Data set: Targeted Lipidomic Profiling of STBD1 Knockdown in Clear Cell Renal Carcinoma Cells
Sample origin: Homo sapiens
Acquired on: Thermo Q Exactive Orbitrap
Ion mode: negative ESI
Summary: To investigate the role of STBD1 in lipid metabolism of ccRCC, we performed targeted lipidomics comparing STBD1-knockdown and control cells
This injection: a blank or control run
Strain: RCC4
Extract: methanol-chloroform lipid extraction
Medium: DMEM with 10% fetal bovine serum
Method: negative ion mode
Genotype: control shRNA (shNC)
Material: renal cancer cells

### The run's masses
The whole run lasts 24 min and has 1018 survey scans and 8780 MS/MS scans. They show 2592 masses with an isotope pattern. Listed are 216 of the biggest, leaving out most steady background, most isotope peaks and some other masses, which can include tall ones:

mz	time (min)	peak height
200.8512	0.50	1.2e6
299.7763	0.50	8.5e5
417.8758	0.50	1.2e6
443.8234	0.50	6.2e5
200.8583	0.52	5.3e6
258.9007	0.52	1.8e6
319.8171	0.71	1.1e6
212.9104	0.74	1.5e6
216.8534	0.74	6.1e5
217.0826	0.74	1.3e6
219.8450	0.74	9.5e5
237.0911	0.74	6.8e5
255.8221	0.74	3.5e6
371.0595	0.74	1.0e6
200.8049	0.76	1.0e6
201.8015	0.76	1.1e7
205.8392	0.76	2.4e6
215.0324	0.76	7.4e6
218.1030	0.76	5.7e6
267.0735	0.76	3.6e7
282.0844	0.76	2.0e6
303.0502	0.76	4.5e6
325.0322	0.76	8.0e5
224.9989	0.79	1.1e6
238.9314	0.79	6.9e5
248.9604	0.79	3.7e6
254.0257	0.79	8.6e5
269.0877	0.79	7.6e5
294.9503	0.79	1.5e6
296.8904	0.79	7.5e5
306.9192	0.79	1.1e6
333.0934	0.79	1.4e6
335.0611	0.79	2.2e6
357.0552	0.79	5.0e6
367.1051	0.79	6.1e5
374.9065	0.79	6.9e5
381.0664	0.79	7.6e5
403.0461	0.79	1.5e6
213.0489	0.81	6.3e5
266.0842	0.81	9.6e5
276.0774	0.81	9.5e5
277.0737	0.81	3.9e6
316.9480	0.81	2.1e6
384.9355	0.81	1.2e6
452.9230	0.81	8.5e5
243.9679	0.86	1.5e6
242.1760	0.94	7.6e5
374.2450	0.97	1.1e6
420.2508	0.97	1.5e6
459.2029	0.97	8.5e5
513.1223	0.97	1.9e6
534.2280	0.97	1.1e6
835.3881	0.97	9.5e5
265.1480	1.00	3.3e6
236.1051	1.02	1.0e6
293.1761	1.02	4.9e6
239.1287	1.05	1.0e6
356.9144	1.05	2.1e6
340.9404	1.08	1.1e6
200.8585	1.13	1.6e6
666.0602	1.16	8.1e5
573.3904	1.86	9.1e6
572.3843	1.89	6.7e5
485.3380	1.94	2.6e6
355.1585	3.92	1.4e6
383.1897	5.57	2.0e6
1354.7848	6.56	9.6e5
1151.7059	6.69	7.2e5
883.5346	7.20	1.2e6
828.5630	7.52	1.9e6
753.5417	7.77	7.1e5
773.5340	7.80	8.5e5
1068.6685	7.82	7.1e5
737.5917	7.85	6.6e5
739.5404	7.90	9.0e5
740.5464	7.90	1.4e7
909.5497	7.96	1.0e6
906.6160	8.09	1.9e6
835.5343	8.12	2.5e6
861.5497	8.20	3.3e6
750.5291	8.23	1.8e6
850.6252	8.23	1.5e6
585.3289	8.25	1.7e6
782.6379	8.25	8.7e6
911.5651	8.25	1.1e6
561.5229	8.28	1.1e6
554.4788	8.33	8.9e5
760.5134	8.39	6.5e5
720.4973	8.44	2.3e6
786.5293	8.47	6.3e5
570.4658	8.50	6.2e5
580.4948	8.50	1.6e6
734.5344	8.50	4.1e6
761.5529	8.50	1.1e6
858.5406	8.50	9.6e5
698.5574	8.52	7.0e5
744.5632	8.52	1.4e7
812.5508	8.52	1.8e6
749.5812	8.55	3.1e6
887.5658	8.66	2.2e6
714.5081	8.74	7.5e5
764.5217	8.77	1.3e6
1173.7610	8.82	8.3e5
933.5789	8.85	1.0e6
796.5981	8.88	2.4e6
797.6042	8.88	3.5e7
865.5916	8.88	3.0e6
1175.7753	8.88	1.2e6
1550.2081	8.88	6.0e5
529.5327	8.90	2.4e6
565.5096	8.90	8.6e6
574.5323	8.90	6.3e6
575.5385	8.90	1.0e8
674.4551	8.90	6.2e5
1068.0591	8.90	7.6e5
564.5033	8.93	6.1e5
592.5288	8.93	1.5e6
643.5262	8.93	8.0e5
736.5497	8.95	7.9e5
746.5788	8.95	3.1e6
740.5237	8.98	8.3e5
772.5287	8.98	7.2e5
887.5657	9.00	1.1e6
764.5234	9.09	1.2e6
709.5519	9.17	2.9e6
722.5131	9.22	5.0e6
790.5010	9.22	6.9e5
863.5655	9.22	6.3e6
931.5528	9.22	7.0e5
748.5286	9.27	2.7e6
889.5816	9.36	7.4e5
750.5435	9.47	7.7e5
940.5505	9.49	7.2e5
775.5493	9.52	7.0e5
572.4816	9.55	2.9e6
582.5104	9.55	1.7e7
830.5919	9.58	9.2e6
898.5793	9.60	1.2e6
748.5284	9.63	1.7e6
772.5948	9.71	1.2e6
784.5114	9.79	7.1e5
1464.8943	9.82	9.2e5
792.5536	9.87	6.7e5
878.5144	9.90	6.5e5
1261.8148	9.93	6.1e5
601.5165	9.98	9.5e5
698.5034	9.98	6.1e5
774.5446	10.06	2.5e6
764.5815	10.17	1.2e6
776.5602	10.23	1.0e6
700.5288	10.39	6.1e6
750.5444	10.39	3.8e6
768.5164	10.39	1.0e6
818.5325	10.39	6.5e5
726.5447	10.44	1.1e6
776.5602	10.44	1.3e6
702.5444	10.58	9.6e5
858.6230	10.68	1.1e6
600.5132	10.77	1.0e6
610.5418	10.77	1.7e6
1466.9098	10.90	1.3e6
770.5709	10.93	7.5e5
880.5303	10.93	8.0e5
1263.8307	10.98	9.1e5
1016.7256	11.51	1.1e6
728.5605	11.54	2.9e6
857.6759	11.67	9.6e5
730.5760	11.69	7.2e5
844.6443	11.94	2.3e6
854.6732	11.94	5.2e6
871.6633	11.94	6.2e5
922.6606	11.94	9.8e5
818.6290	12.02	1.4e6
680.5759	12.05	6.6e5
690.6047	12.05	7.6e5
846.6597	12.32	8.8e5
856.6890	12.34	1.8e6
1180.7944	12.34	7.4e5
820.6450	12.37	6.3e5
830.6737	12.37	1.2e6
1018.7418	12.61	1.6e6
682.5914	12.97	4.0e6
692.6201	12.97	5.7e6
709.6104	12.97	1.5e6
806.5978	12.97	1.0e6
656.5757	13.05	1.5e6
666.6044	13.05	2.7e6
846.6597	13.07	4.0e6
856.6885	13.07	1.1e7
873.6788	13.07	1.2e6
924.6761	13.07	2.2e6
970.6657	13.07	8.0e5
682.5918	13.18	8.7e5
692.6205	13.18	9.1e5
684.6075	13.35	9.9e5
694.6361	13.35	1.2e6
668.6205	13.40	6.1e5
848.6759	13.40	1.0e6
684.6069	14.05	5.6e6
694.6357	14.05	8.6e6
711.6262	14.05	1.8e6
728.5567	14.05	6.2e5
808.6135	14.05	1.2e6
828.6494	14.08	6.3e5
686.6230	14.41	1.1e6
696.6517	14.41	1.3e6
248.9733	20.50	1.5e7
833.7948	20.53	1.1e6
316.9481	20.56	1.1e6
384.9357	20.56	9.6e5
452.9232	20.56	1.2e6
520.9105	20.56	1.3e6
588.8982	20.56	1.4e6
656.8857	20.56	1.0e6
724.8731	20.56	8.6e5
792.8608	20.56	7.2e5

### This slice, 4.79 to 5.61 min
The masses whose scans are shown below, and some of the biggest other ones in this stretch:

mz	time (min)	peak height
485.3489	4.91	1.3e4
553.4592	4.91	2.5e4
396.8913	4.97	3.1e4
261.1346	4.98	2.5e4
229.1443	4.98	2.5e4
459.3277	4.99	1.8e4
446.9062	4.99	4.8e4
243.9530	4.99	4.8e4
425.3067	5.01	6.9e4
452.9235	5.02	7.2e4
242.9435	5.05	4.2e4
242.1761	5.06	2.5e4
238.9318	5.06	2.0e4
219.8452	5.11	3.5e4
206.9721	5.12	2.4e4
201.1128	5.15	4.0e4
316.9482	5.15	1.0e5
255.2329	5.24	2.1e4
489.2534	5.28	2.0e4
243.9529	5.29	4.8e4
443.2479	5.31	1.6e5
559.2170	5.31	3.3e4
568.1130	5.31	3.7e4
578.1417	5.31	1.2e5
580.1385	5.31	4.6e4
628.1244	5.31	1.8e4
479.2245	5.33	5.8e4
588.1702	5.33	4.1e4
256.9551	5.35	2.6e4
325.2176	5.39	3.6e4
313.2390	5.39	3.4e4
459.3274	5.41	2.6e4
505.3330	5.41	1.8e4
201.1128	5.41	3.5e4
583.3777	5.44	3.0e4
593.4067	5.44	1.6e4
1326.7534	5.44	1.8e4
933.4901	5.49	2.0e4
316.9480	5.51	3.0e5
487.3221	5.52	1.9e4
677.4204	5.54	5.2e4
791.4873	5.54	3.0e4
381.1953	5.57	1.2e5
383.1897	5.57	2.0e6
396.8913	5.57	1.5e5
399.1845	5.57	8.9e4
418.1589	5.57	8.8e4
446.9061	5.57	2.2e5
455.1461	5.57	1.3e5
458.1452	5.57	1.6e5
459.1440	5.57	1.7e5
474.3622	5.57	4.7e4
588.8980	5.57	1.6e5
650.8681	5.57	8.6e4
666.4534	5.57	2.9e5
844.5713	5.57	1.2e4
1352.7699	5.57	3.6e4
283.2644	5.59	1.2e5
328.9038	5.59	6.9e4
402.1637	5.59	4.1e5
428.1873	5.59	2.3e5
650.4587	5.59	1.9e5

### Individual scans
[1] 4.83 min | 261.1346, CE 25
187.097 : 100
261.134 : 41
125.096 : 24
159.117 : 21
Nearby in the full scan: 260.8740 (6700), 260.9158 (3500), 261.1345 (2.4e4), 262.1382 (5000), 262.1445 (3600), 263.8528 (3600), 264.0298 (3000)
Tentative composition C12H21O6-.
Peaks: 261.134: C12H21O6- (precursor); 187.097: C9H15O4- (C3H6O2 lost)

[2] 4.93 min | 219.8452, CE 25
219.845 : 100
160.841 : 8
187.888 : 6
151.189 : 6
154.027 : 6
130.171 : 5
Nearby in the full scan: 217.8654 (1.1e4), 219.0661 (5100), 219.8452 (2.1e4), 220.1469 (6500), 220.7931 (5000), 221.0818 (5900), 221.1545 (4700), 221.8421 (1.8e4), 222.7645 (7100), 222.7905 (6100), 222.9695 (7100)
Likely inorganic or metal-containing ion. This scan alone may not settle the call.

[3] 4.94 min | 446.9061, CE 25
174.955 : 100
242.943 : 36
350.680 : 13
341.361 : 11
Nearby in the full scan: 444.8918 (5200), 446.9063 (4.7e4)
Likely inorganic or metal-containing ion.

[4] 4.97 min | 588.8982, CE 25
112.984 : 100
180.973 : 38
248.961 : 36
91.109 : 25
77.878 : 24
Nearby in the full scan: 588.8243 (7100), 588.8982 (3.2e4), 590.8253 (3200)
Likely inorganic or metal-containing ion.

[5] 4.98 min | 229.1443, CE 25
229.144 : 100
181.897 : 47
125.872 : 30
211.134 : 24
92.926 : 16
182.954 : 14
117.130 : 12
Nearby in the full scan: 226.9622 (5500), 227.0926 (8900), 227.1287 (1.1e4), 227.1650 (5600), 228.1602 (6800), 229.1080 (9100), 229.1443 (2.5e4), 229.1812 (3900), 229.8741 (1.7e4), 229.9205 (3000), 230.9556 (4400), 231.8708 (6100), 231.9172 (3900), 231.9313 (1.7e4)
Tentative composition C12H21O4-.

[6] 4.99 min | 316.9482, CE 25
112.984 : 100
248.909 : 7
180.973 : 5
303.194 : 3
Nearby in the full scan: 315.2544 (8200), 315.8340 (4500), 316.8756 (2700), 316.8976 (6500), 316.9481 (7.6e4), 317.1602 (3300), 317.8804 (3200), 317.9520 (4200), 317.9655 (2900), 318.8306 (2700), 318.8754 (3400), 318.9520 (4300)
Likely inorganic or metal-containing ion.

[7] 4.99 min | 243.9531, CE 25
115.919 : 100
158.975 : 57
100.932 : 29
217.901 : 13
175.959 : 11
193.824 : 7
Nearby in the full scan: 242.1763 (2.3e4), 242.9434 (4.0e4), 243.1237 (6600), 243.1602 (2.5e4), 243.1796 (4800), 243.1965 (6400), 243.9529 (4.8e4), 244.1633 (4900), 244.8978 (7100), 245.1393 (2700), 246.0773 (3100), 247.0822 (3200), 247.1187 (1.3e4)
Likely inorganic or metal-containing ion.

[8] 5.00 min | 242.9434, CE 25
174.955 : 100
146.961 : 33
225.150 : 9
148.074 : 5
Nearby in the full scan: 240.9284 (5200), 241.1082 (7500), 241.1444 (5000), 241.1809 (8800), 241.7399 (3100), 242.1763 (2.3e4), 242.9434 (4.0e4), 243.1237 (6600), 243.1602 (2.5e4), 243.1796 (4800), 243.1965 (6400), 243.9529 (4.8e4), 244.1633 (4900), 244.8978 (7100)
Likely inorganic or metal-containing ion. This scan alone may not settle the call. The spectrum may be mixed.

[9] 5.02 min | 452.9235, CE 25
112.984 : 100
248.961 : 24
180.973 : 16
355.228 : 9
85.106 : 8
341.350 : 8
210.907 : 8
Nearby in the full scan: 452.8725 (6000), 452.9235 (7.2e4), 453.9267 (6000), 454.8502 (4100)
Likely inorganic or metal-containing ion.

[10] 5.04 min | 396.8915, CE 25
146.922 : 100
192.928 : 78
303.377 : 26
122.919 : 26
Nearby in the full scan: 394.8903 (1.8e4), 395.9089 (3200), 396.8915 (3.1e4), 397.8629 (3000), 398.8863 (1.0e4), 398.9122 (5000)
Likely inorganic or metal-containing ion.

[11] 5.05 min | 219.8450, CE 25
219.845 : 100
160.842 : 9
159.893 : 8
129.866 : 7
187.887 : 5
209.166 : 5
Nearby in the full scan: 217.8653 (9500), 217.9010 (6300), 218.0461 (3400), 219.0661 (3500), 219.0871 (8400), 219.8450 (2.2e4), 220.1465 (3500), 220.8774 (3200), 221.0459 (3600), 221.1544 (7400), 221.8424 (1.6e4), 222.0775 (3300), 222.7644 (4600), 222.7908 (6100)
Likely inorganic or metal-containing ion.

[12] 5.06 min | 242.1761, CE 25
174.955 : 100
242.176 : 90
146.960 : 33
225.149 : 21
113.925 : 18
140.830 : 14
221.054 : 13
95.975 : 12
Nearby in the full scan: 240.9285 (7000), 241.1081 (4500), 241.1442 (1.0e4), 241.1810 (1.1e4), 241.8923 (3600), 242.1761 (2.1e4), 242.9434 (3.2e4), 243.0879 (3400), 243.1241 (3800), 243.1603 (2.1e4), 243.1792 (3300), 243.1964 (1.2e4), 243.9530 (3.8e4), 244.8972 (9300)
Tentative composition C13H24NO3-. This spectrum alone may not be enough to confirm it. Some main peaks are unassigned, so the spectrum may be mixed.

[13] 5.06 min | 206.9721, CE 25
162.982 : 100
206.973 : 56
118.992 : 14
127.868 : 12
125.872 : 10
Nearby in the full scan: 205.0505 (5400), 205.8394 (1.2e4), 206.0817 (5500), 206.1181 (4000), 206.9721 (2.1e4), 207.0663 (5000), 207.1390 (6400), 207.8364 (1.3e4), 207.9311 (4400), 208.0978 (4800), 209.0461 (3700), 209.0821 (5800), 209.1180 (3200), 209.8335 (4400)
Likely inorganic or metal-containing ion.

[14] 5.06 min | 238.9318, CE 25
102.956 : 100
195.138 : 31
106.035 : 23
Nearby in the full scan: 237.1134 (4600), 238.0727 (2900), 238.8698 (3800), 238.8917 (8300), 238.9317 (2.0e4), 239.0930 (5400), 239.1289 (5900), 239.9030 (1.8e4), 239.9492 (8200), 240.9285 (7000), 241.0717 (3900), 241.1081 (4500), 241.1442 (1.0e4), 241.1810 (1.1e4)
Likely inorganic or metal-containing ion. This scan alone may not settle the call. The spectrum may be mixed.

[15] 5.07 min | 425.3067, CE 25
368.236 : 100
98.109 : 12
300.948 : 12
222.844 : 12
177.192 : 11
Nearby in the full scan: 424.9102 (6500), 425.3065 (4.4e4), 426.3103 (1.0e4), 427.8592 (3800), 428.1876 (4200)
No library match. Ranked ion formulas (unconfirmed): C28H41O3-, score 0.34.

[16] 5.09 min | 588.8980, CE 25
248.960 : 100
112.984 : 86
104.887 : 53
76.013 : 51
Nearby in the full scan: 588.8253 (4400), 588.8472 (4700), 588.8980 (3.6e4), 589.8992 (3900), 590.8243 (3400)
Likely inorganic or metal-containing ion.

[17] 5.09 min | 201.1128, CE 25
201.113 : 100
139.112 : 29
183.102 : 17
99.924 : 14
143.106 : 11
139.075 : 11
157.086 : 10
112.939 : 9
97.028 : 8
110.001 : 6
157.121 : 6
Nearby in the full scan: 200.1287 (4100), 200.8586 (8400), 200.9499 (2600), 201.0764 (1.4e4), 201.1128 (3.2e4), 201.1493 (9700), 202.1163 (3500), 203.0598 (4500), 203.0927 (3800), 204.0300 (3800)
Tentative composition C10H17O4-. This scan alone may not settle the call. The spectrum may be mixed.

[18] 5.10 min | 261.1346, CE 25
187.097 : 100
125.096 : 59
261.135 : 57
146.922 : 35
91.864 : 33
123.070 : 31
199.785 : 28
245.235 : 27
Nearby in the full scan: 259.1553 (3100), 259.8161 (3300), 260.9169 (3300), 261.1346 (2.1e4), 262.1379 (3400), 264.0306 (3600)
Tentative composition C12H21O6-.

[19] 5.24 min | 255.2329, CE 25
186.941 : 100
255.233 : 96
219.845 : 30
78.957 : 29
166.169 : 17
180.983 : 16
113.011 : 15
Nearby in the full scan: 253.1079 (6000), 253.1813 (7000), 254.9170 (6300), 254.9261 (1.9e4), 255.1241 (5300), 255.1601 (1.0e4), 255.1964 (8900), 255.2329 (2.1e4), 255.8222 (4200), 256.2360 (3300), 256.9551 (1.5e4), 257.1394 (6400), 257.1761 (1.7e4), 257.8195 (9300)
Tentative composition C16H31O2-. Some main peaks are unassigned, so the spectrum may be mixed. The spectrum may be mixed.

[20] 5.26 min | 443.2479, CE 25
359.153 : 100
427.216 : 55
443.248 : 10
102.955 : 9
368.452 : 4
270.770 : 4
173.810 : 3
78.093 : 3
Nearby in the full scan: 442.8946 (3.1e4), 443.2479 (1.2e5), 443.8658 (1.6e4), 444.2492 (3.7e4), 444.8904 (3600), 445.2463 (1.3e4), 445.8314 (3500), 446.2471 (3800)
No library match. Ranked ion formulas (unconfirmed): C23H39O6S-, score 0.55. The first would be C23H40O6S as [M-H]-. If C23H39O6S-: peaks explained: 427.216 C22H35O6S-, 359.153 C17H27O6S-.

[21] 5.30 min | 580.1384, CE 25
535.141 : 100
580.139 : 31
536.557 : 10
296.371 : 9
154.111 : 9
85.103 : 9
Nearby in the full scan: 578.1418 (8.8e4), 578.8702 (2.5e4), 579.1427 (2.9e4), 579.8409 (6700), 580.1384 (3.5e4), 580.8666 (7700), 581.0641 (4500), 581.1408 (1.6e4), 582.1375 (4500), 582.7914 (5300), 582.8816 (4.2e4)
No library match. No formula scored well.

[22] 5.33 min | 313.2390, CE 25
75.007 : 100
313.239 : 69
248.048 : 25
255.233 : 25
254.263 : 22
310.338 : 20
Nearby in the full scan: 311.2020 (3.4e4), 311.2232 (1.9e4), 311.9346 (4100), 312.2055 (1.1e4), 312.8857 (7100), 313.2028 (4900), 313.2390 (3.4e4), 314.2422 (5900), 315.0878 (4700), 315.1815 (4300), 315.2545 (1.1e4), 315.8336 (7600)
Tentative composition C18H33O4-. This scan alone may not settle the call. Some main peaks are unassigned, so the spectrum may be mixed.

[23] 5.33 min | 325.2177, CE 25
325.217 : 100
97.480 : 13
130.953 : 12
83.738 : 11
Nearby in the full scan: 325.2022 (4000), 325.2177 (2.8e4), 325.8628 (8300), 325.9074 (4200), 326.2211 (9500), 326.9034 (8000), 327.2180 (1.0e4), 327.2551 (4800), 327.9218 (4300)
Tentative composition C22H29O2-. This scan alone may not settle the call.

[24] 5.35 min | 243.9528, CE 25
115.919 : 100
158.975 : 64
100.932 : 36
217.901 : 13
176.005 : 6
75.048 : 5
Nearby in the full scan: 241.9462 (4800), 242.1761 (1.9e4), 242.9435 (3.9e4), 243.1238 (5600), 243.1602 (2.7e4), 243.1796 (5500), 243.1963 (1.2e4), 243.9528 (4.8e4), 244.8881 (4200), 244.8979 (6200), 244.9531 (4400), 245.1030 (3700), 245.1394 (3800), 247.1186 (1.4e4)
Likely inorganic or metal-containing ion.

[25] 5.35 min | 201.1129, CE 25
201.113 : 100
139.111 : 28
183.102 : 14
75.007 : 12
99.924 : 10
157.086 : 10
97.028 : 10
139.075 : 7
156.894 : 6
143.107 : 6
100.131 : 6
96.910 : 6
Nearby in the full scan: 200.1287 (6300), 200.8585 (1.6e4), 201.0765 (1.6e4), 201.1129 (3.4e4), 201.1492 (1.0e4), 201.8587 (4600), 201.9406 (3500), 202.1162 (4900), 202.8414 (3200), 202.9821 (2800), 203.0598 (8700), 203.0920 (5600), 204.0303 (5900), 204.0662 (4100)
Tentative composition C10H17O4-. This scan alone may not settle the call. The spectrum may be mixed.

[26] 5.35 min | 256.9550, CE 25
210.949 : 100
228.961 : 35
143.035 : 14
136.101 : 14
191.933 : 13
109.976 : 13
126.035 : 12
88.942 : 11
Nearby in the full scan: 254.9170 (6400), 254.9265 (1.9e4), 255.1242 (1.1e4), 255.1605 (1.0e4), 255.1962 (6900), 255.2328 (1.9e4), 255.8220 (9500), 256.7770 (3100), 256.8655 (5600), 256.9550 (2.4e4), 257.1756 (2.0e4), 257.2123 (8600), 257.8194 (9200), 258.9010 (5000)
Likely inorganic or metal-containing ion. The spectrum may be mixed.

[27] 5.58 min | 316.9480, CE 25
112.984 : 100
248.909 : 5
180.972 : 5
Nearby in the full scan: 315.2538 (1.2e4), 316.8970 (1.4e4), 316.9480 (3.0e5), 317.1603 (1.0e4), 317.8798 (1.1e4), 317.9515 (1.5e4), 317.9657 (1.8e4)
Likely inorganic or metal-containing ion.

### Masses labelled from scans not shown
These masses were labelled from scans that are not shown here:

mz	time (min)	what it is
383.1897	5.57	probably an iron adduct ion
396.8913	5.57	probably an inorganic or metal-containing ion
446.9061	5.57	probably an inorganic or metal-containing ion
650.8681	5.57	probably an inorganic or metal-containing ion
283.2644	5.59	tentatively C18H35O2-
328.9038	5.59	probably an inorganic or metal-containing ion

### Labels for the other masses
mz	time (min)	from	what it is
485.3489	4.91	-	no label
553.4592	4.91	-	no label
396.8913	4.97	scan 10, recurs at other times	probably an inorganic or metal-containing ion (perhaps background, or a peak's tail)
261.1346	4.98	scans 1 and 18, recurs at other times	tentatively C12H21O6- (perhaps background, or a peak's tail)
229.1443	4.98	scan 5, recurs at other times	tentatively C12H21O4- (perhaps background, or a peak's tail)
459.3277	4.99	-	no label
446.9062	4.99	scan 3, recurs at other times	probably an inorganic or metal-containing ion (perhaps background, or a peak's tail)
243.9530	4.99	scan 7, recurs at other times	probably an inorganic or metal-containing ion (perhaps background, or a peak's tail)
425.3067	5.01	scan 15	no label
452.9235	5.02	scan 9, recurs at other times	probably an inorganic or metal-containing ion (perhaps background, or a peak's tail)
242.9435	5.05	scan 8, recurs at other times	probably an inorganic or metal-containing ion (perhaps background, or a peak's tail)
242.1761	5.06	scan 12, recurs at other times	tentatively C13H24NO3- (the spectrum may be mixed) (perhaps background, or a peak's tail)
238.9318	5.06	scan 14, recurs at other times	probably an inorganic or metal-containing ion (perhaps background, or a peak's tail)
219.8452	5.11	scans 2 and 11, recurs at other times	probably an inorganic or metal-containing ion (perhaps background, or a peak's tail)
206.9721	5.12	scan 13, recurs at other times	probably an inorganic or metal-containing ion (perhaps background, or a peak's tail)
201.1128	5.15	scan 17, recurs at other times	tentatively C10H17O4- (the spectrum may be mixed) (perhaps background, or a peak's tail)
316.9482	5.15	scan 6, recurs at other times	probably an inorganic or metal-containing ion (perhaps background, or a peak's tail)
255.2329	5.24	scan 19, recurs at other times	tentatively C16H31O2- (the spectrum may be mixed) (perhaps background, or a peak's tail)
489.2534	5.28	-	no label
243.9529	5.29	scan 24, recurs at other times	probably an inorganic or metal-containing ion (perhaps background, or a peak's tail)
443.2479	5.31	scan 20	no label
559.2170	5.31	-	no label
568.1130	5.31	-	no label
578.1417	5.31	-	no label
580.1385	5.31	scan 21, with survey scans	probably an isotope peak of 578.1417
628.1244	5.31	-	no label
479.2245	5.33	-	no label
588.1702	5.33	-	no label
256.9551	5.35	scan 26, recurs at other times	probably an inorganic or metal-containing ion (perhaps background, or a peak's tail)
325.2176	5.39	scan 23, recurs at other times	tentatively C22H29O2- (perhaps background, or a peak's tail)
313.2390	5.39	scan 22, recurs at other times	tentatively C18H33O4- (the spectrum may be mixed) (perhaps background, or a peak's tail)
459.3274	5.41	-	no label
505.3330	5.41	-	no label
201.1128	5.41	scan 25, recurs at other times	tentatively C10H17O4- (the spectrum may be mixed) (perhaps background, or a peak's tail)
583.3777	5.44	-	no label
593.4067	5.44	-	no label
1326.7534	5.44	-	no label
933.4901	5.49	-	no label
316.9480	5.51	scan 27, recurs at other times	probably an inorganic or metal-containing ion (perhaps background, or a peak's tail)
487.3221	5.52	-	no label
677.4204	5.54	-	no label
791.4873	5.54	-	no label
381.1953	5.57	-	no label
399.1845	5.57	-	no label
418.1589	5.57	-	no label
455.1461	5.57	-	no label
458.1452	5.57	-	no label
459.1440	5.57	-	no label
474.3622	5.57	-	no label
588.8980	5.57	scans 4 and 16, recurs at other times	probably an inorganic or metal-containing ion (perhaps background, or a peak's tail)
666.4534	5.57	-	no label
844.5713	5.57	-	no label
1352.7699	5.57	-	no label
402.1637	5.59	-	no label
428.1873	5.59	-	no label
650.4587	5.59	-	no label